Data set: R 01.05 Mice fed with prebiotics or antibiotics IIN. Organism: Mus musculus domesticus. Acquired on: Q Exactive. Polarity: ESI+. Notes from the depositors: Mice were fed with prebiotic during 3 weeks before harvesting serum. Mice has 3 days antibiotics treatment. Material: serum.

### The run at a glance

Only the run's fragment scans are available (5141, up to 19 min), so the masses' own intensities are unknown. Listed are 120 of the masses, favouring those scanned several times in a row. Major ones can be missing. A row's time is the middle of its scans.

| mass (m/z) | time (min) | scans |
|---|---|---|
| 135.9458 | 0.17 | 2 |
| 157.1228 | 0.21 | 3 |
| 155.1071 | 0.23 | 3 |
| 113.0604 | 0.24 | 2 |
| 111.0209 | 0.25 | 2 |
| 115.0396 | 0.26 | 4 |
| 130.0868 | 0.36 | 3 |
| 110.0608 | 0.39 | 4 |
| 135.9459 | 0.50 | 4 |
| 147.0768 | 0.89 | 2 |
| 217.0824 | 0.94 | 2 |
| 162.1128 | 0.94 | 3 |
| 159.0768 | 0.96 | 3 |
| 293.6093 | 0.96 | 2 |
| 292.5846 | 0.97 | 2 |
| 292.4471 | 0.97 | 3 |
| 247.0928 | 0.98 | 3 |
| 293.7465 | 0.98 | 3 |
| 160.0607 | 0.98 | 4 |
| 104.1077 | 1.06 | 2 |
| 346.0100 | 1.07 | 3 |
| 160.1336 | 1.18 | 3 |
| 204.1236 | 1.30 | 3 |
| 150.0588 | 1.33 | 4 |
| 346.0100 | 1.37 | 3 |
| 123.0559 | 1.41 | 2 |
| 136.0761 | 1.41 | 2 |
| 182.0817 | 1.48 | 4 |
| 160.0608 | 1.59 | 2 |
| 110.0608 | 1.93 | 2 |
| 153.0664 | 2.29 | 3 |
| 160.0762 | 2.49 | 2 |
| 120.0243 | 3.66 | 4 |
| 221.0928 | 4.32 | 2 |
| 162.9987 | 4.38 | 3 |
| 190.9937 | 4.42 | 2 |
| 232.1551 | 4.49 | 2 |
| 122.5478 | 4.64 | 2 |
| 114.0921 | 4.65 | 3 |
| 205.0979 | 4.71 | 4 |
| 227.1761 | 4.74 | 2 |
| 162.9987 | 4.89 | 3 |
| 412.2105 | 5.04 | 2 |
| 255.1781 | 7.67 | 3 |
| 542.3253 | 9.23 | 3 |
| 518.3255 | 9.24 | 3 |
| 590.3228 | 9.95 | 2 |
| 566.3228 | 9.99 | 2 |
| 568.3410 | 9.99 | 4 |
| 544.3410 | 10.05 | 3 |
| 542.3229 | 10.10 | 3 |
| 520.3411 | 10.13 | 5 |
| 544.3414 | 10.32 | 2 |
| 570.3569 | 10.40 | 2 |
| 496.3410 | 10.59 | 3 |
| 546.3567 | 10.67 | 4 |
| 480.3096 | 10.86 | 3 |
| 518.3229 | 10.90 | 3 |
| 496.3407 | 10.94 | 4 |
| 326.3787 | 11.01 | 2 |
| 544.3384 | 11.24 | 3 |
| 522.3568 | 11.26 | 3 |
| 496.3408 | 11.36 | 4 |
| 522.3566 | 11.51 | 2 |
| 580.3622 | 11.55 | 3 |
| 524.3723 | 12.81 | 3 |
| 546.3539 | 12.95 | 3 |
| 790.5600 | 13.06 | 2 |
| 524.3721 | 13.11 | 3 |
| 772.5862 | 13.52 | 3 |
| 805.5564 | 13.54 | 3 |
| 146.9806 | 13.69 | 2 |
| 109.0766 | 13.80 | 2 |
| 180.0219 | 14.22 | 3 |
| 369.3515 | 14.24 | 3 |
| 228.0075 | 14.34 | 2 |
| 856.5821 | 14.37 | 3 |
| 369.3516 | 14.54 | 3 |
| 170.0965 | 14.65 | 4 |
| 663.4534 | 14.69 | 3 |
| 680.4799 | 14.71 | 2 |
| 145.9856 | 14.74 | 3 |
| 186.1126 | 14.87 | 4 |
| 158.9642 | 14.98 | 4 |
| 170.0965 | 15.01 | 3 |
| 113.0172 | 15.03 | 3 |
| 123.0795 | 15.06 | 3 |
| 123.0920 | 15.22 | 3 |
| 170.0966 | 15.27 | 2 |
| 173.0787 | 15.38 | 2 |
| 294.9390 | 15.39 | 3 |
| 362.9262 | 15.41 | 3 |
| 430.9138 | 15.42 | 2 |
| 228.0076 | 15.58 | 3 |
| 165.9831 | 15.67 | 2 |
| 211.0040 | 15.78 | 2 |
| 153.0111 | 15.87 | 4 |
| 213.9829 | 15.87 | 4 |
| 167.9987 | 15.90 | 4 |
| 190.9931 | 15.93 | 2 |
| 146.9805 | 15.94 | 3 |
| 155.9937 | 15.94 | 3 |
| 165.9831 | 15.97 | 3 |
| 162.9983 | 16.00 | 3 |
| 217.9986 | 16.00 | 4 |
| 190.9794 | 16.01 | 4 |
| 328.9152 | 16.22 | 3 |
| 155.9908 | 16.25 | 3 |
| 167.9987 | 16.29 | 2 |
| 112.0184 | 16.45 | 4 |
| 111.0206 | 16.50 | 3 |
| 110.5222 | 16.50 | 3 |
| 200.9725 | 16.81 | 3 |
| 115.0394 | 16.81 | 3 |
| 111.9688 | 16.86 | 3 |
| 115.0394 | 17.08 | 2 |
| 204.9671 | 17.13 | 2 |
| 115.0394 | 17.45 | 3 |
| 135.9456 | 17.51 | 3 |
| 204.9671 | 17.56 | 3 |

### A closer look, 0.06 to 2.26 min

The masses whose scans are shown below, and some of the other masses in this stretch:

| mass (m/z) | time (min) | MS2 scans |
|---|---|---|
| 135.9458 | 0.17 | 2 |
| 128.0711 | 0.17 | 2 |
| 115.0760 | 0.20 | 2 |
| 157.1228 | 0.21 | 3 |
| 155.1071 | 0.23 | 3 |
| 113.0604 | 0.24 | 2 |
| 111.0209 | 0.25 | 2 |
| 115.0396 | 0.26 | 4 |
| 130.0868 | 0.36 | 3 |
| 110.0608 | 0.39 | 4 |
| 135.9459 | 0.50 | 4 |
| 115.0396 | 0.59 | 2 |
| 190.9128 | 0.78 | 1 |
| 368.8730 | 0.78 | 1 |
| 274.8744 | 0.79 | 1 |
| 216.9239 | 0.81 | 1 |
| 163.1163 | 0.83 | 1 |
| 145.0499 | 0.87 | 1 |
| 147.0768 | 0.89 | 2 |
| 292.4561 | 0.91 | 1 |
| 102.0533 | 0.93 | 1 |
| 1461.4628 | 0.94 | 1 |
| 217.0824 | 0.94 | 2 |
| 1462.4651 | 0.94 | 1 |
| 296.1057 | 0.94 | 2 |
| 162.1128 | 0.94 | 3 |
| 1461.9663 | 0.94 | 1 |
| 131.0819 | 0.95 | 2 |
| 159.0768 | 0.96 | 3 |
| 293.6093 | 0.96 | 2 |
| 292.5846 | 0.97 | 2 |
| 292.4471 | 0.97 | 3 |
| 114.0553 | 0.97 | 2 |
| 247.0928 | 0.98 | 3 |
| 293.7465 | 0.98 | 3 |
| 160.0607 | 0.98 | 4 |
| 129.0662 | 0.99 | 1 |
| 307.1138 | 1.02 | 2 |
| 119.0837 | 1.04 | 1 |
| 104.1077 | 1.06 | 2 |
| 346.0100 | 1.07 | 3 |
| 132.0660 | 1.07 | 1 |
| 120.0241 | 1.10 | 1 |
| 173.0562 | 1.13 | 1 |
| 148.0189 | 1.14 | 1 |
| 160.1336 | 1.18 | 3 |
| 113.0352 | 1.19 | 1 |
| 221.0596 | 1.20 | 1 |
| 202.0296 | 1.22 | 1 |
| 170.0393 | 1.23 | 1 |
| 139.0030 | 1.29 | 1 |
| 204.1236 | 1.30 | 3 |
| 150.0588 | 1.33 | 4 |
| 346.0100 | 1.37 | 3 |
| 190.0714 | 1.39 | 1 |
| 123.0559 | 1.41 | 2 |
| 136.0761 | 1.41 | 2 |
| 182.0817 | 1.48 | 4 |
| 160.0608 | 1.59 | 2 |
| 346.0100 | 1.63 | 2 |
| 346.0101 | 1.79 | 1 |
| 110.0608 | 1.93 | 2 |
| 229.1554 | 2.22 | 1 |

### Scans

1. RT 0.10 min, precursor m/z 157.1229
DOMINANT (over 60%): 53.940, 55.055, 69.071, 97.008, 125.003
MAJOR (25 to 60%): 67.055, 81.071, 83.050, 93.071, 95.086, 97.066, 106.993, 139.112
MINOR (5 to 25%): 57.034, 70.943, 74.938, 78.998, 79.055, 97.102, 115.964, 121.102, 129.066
Likely formula C9H16O2 ([M+H]+, ion C9H17O2+). Confidence 0.96.
Assigned peaks:
- 139.112 = C9H15O+ (loss of H2O)
- 121.102 = C9H13+ (loss of 2 H2O)
- 97.102 = C7H13+ (loss of C2H4O2)
- 97.066 = C6H9O+ (loss of C3H8O)
- 95.086 = C7H11+ (loss of C2H6O2)
- 93.071 = C7H9+
- 83.050 = C5H7O+ (loss of C4H10O)
- 81.071 = C6H9+ (loss of C3H8O2)
- 79.055 = C6H7+
- 69.071 = C5H9+ (loss of C4H8O2)
- 67.055 = C5H7+ (loss of C4H10O2)
- 57.034 = C3H5O+ (loss of C6H12O)
- 55.055 = C4H7+ (loss of C5H10O2)

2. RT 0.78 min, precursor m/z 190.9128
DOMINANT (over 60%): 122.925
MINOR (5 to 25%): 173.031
Likely salt cluster ion: C2H2O4NaK2+. Confidence 0.97.

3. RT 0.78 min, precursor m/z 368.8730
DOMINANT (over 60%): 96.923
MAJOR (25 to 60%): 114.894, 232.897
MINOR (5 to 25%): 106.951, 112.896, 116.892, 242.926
Reads as inorganic or metal-containing ion. Confidence 0.80.

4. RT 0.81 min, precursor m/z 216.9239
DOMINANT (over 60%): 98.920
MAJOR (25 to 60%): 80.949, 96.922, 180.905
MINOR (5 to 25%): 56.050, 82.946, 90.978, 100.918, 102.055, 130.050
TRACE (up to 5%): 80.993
Reads as inorganic or metal-containing ion. Confidence 0.65.

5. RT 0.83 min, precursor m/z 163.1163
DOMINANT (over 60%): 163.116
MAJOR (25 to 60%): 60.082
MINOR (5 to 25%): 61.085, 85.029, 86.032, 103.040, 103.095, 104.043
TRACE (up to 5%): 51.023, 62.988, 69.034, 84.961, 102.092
The ion is C7H16NO3+. The selected precursor is its M+1 isotope peak.

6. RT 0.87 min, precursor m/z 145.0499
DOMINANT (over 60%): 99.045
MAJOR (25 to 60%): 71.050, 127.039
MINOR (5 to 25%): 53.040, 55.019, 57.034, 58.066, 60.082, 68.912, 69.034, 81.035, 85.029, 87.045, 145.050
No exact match. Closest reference: Monomethyl glutaric acid, COC(=O)CCCC(=O)O ([M+H-H2O]+ 129.0546), shifted by +15.9949 (+O). (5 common, 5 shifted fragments) Ion formula C6H9O4+. Reads as an extra oxygen (hydroxylated or oxidized form). The scaffold is a hypothesis.
Assigned peaks:
- 145.050 = precursor
- 127.039 = C6H7O3+ (loss of H2O)
- 99.045 = C5H7O2+ (loss of CH2O2)
- 87.045 = C4H7O2+ (loss of C2H2O2)
- 85.029 = C4H5O2+ (loss of C2H4O2)
- 81.035 = C5H5O+ (loss of CH2O2 + H2O)
- 71.050 = C4H7O+ (loss of C2H2O3)
- 69.034 = C4H5O+ (loss of C2H4O3)
- 57.034 = C3H5O+ (loss of C3H4O3)
- 55.019 = C3H3O+ (loss of C3H6O3)
- 53.040 = C4H5+ (loss of C2H4O4)

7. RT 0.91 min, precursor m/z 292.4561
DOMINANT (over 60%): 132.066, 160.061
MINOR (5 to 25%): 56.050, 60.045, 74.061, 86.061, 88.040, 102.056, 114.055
Formula: undetermined. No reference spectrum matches.

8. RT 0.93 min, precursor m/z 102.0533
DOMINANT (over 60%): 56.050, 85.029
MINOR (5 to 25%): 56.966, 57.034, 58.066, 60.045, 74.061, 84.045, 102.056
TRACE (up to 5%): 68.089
Likely formula C4H7NO2 ([M+H]+, ion C4H8NO2+). Confidence 0.83.
Assigned peaks:
- 102.056 = precursor
- 85.029 = C4H5O2+ (loss of NH3)
- 84.045 = C4H6NO+ (loss of H2O)
- 74.061 = C3H8NO+ (loss of CO)
- 60.045 = C2H6NO+ (loss of C2H2O)
- 58.066 = C3H8N+ (loss of CO2)
- 57.034 = C3H5O+ (loss of CH3NO)
- 56.050 = C3H6N+ (loss of CH2O2)
Ranked candidates for C4H7NO2 [M+H]+:
- Acetoacetamide, CC(=O)CC(N)=O (0.14)
- 3-amino-3-methyloxetan-2-one, CC1(N)COC1=O (0.04)
- 4-amino-2-hydroxybut-2-enal, NCC=C(O)C=O (0.04)
- none of these (0.78)

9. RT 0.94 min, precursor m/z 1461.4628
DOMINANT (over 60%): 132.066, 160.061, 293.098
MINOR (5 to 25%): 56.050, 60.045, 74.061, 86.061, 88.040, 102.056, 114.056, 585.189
Formula: undetermined. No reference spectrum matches.

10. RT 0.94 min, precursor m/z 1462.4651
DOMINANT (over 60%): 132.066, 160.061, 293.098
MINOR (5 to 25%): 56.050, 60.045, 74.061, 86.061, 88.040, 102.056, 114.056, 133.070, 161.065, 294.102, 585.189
Formula: undetermined. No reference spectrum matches.

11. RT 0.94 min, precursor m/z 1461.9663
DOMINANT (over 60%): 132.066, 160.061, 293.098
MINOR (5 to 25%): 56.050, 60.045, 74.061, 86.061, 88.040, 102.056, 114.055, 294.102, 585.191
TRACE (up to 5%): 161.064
Formula: undetermined. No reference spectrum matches.

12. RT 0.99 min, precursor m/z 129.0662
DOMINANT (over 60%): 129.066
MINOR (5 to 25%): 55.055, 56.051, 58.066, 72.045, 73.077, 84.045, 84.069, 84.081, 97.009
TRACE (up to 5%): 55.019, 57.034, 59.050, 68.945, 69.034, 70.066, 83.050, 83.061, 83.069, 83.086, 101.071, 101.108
The ion is C5H9N2O2+. Confidence 0.97.
Assigned peaks:
- 129.066 = precursor
- 101.071 = C4H9N2O+ (loss of CO)
- 84.045 = C4H6NO+ (loss of CH3NO)
- 83.061 = C4H7N2+ (loss of CH2O2)
- 73.077 = C3H9N2+ (loss of C2O2)
- 72.045 = C3H6NO+ (loss of C2H3NO)
- 70.066 = C4H8N+ (loss of CHNO2)
- 69.034 = C4H5O+ (loss of CH4N2O)
- 59.050 = C3H7O+ (loss of C2H2N2O)
- 58.066 = C3H8N+ (loss of C2HNO2)
- 57.034 = C3H5O+ (loss of C2H4N2O)
- 56.051 = C3H6N+ (loss of C2H3NO2)
- 55.055 = C4H7+ (loss of CH2N2O2)
- 55.019 = C3H3O+ (loss of C2H6N2O)

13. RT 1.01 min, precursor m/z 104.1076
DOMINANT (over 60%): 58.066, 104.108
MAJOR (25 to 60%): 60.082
The ion is C5H14NO+. Confidence 1.00.
Assigned peaks:
- 104.108 = precursor
- 60.082 = C3H10N+ (loss of C2H4O)
- 58.066 = C3H8N+ (loss of C2H6O)

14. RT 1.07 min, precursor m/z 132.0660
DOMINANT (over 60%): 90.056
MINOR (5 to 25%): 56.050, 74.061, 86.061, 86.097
The ion is C5H10NO3+. Possibly formed in the source. Confidence 1.00.
Assigned peaks:
- 90.056 = C3H8NO2+ (loss of C2H2O)
- 86.061 = C4H8NO+ (loss of CH2O2)
- 74.061 = C3H8NO+ (loss of C2H2O2)
- 56.050 = C3H6N+ (loss of C2H4O3)

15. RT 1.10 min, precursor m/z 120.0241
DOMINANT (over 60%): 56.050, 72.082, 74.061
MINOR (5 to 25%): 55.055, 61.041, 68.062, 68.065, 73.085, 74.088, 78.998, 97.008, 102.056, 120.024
Formula: undetermined. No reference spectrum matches.

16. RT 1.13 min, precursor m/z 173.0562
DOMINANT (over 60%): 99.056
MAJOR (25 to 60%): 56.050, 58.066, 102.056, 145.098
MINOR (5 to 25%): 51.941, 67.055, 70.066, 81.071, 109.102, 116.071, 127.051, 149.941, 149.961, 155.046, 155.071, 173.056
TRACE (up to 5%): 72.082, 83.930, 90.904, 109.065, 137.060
The ion is C6H9N2O4+. Confidence 0.99.
Assigned peaks:
- 173.056 = precursor
- 155.046 = C6H7N2O3+ (loss of H2O)
- 127.051 = C5H7N2O2+ (loss of CH2O2)
- 102.056 = C4H8NO2+ (loss of C2HNO2)
- 99.056 = C4H7N2O+ (loss of C2H2O3)
- 70.066 = C4H8N+ (loss of C2HNO4)
- 67.055 = C5H7+ (loss of CH2N2O4)
- 58.066 = C3H8N+ (loss of C3HNO4)
- 56.050 = C3H6N+ (loss of C3H3NO4)
Ranked candidates for C6H8N2O4 [M+H]+:
- 2-(4-methyl-2,5-dioxoimidazolidin-1-yl)acetic acid, CC1NC(=O)N(CC(=O)O)C1=O (0.27)
- 2-(2,3-dioxopiperazin-1-yl)acetic acid, O=C(O)CN1CCNC(=O)C1=O (0.03)
- none of these (0.70)

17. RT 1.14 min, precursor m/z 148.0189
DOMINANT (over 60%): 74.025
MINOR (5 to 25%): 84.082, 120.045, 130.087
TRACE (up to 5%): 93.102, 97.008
Formula: undetermined. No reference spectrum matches.

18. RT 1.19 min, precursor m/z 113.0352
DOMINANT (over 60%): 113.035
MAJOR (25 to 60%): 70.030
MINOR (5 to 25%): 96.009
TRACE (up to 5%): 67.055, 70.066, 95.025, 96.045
Likely formula C4H4N2O2 ([M+H]+, ion C4H5N2O2+). Confidence 0.99.
Assigned peaks:
- 113.035 = precursor
- 96.009 = C4H2NO2+ (loss of NH3)
- 95.025 = C4H3N2O+ (loss of H2O)
- 70.030 = C3H4NO+ (loss of HNCO)
Ranked candidates for C4H4N2O2 [M+H]+:
- Uracil, O=c1cc[nH]c(=O)[nH]1 (0.38)
- none of these (0.62)

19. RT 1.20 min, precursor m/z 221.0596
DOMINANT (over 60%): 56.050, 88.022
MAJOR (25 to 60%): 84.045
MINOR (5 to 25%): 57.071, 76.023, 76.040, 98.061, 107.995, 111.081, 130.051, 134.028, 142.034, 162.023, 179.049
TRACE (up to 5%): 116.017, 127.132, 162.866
Likely formula C7H12N2O4S ([M+H]+, ion C7H13N2O4S+). Confidence 0.75.
Assigned peaks:
- 179.049 = C5H11N2O3S+ (loss of C2H2O)
- 162.023 = C5H8NO3S+ (loss of C2H5NO)
- 142.034 = C6H8NOS+ (loss of CH5NO3)
- 134.028 = C4H8NO2S+ (loss of C3H5NO2)
- 130.051 = C5H8NO3+ (loss of C2H5NOS)
- 116.017 = C4H6NOS+ (loss of C3H7NO3)
- 111.081 = C7H11O+ (loss of H2N2O3S)
- 98.061 = C5H8NO+ (loss of C2H5NO3S)
- 88.022 = C3H6NS+ (loss of C4H7NO4)
- 84.045 = C4H6NO+ (loss of C3H7NO3S)
- 76.040 = C2H6NO2+ (loss of C5H7NO2S)
- 76.023 = C2H6NS+ (loss of C5H7NO4)
- 57.071 = C4H9+ (loss of C3H4N2O4S)
- 56.050 = C3H6N+ (loss of C4H7NO4S)
Ranked candidates for C7H12N2O4S [M+H]+:
- CC(=O)SCC(N)C(=O)NCC(=O)O (in silico) (0.08)
- 2-[[(2R)-2-acetamido-3-sulfanylpropanoyl]amino]acetic acid, CC(=O)NC(CS)C(=O)NCC(=O)O (0.07)
- NC(CCSC=O)C(=O)NCC(=O)O (in silico) (0.06)
- none of these (0.79)

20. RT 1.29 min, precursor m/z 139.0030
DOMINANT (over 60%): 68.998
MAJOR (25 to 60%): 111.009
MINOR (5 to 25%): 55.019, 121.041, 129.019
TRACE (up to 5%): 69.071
The ion is C6H3O4+. Possibly formed in the source. Confidence 1.00.
Assigned peaks:
- 111.009 = C5H3O3+ (loss of CO)
- 68.998 = C3HO2+ (loss of C3H2O2)
- 55.019 = C3H3O+ (loss of C3O3)

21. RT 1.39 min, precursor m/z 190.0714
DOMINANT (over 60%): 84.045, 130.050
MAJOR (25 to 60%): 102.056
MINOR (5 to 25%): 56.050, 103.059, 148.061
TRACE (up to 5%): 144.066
[M+H]+ of N-acetyl-dl-glutamic acid (C7H11NO5); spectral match. CC(=O)NC(CCC(=O)O)C(=O)O.
Assigned peaks:
- 148.061 = C5H10NO4+ (loss of C2H2O)
- 144.066 = C6H10NO3+ (loss of CH2O2)
- 130.050 = C5H8NO3+ (*CC(NC(C)=O)C(=O)O)
- 102.056 = C4H8NO2+ (loss of C3H4O3)
- 84.045 = C4H6NO+ (loss of C3H6O4)
- 56.050 = C3H6N+ (loss of C4H6O5)

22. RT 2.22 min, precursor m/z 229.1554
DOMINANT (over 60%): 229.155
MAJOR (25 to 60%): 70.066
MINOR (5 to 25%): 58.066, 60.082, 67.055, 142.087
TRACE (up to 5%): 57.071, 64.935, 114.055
Tentatively Tmap, CC(C(=O)N1CCCC1C(=O)[O-])[N+](C)(C)C or a related isomer (C11H21N2O3, [M]+). Confidence 0.51.
Assigned peaks:
- 229.155 = precursor
- 142.087 = C7H12NO2+ (loss of C4H9NO)
- 114.055 = C5H8NO2+ (loss of C6H13NO)
- 70.066 = C4H8N+ (loss of C7H13NO3)
- 67.055 = C5H7+ (loss of C6H14N2O3)
- 60.082 = C3H10N+ (loss of C8H11NO3)
- 58.066 = C3H8N+ (loss of C8H13NO3)
- 57.071 = C4H9+ (loss of C7H12N2O3)
Ranked candidates for C11H20N2O3 [M]+:
- Tmap, CC(C(=O)N1CCCC1C(=O)[O-])[N+](C)(C)C (0.40)
- none of these (0.60)

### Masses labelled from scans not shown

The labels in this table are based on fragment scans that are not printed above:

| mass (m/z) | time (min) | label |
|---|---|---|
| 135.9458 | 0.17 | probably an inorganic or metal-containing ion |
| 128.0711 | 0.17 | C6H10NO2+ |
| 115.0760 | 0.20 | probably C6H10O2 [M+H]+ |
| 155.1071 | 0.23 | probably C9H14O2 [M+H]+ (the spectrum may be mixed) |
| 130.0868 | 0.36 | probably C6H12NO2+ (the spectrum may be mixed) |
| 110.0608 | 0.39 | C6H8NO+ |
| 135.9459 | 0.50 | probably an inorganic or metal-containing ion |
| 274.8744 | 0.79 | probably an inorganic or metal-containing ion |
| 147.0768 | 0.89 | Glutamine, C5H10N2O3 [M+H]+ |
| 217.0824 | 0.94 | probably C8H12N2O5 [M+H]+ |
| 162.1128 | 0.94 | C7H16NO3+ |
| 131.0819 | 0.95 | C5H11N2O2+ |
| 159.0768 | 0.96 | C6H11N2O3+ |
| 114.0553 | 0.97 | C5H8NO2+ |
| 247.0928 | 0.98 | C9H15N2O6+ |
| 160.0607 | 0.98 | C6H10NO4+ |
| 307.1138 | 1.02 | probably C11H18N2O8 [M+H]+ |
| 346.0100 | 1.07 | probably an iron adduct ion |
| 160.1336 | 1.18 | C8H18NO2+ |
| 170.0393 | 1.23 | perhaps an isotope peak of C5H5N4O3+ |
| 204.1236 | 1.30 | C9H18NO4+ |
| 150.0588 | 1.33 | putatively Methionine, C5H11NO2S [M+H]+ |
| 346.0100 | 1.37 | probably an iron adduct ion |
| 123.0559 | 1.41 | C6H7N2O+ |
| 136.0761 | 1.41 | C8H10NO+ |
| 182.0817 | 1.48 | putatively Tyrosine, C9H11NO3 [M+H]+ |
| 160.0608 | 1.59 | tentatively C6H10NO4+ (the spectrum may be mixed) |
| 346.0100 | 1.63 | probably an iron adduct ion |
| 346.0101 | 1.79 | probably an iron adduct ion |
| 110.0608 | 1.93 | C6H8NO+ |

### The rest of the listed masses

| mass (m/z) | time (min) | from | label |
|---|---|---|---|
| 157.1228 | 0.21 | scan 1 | probably C9H16O2 [M+H]+ |
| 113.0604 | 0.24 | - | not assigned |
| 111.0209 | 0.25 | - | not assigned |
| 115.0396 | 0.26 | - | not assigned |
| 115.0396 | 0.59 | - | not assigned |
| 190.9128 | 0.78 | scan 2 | probably a salt cluster ion |
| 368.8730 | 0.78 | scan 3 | probably an inorganic or metal-containing ion |
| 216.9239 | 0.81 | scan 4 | probably an inorganic or metal-containing ion |
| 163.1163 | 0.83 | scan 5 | perhaps an isotope peak of C7H16NO3+ |
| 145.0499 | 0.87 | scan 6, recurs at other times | C6H9O4+ (perhaps background, or a peak's tail) |
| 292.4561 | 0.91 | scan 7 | not assigned |
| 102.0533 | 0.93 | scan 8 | probably C4H7NO2 [M+H]+ |
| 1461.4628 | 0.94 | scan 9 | not assigned |
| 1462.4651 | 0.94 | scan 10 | not assigned |
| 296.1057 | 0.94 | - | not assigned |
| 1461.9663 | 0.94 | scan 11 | not assigned |
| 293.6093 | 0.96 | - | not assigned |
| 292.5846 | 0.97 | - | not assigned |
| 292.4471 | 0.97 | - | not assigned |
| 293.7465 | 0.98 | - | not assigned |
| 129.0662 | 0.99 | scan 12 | C5H9N2O2+ |
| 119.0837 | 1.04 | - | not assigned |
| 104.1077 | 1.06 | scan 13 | C5H14NO+ |
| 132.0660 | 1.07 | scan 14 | C5H10NO3+ |
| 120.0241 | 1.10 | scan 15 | not assigned |
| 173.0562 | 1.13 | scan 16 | C6H9N2O4+ |
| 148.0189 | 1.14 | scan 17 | not assigned |
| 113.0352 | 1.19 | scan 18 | probably C4H4N2O2 [M+H]+ |
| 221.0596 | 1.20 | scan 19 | probably C7H12N2O4S [M+H]+ |
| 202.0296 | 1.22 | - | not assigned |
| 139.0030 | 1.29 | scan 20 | C6H3O4+ |
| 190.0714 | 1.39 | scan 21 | putatively N-acetyl-dl-glutamic acid, C7H11NO5 [M+H]+ |
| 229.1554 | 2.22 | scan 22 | tentatively Tmap or an isomer, C11H21N2O3 [M]+ |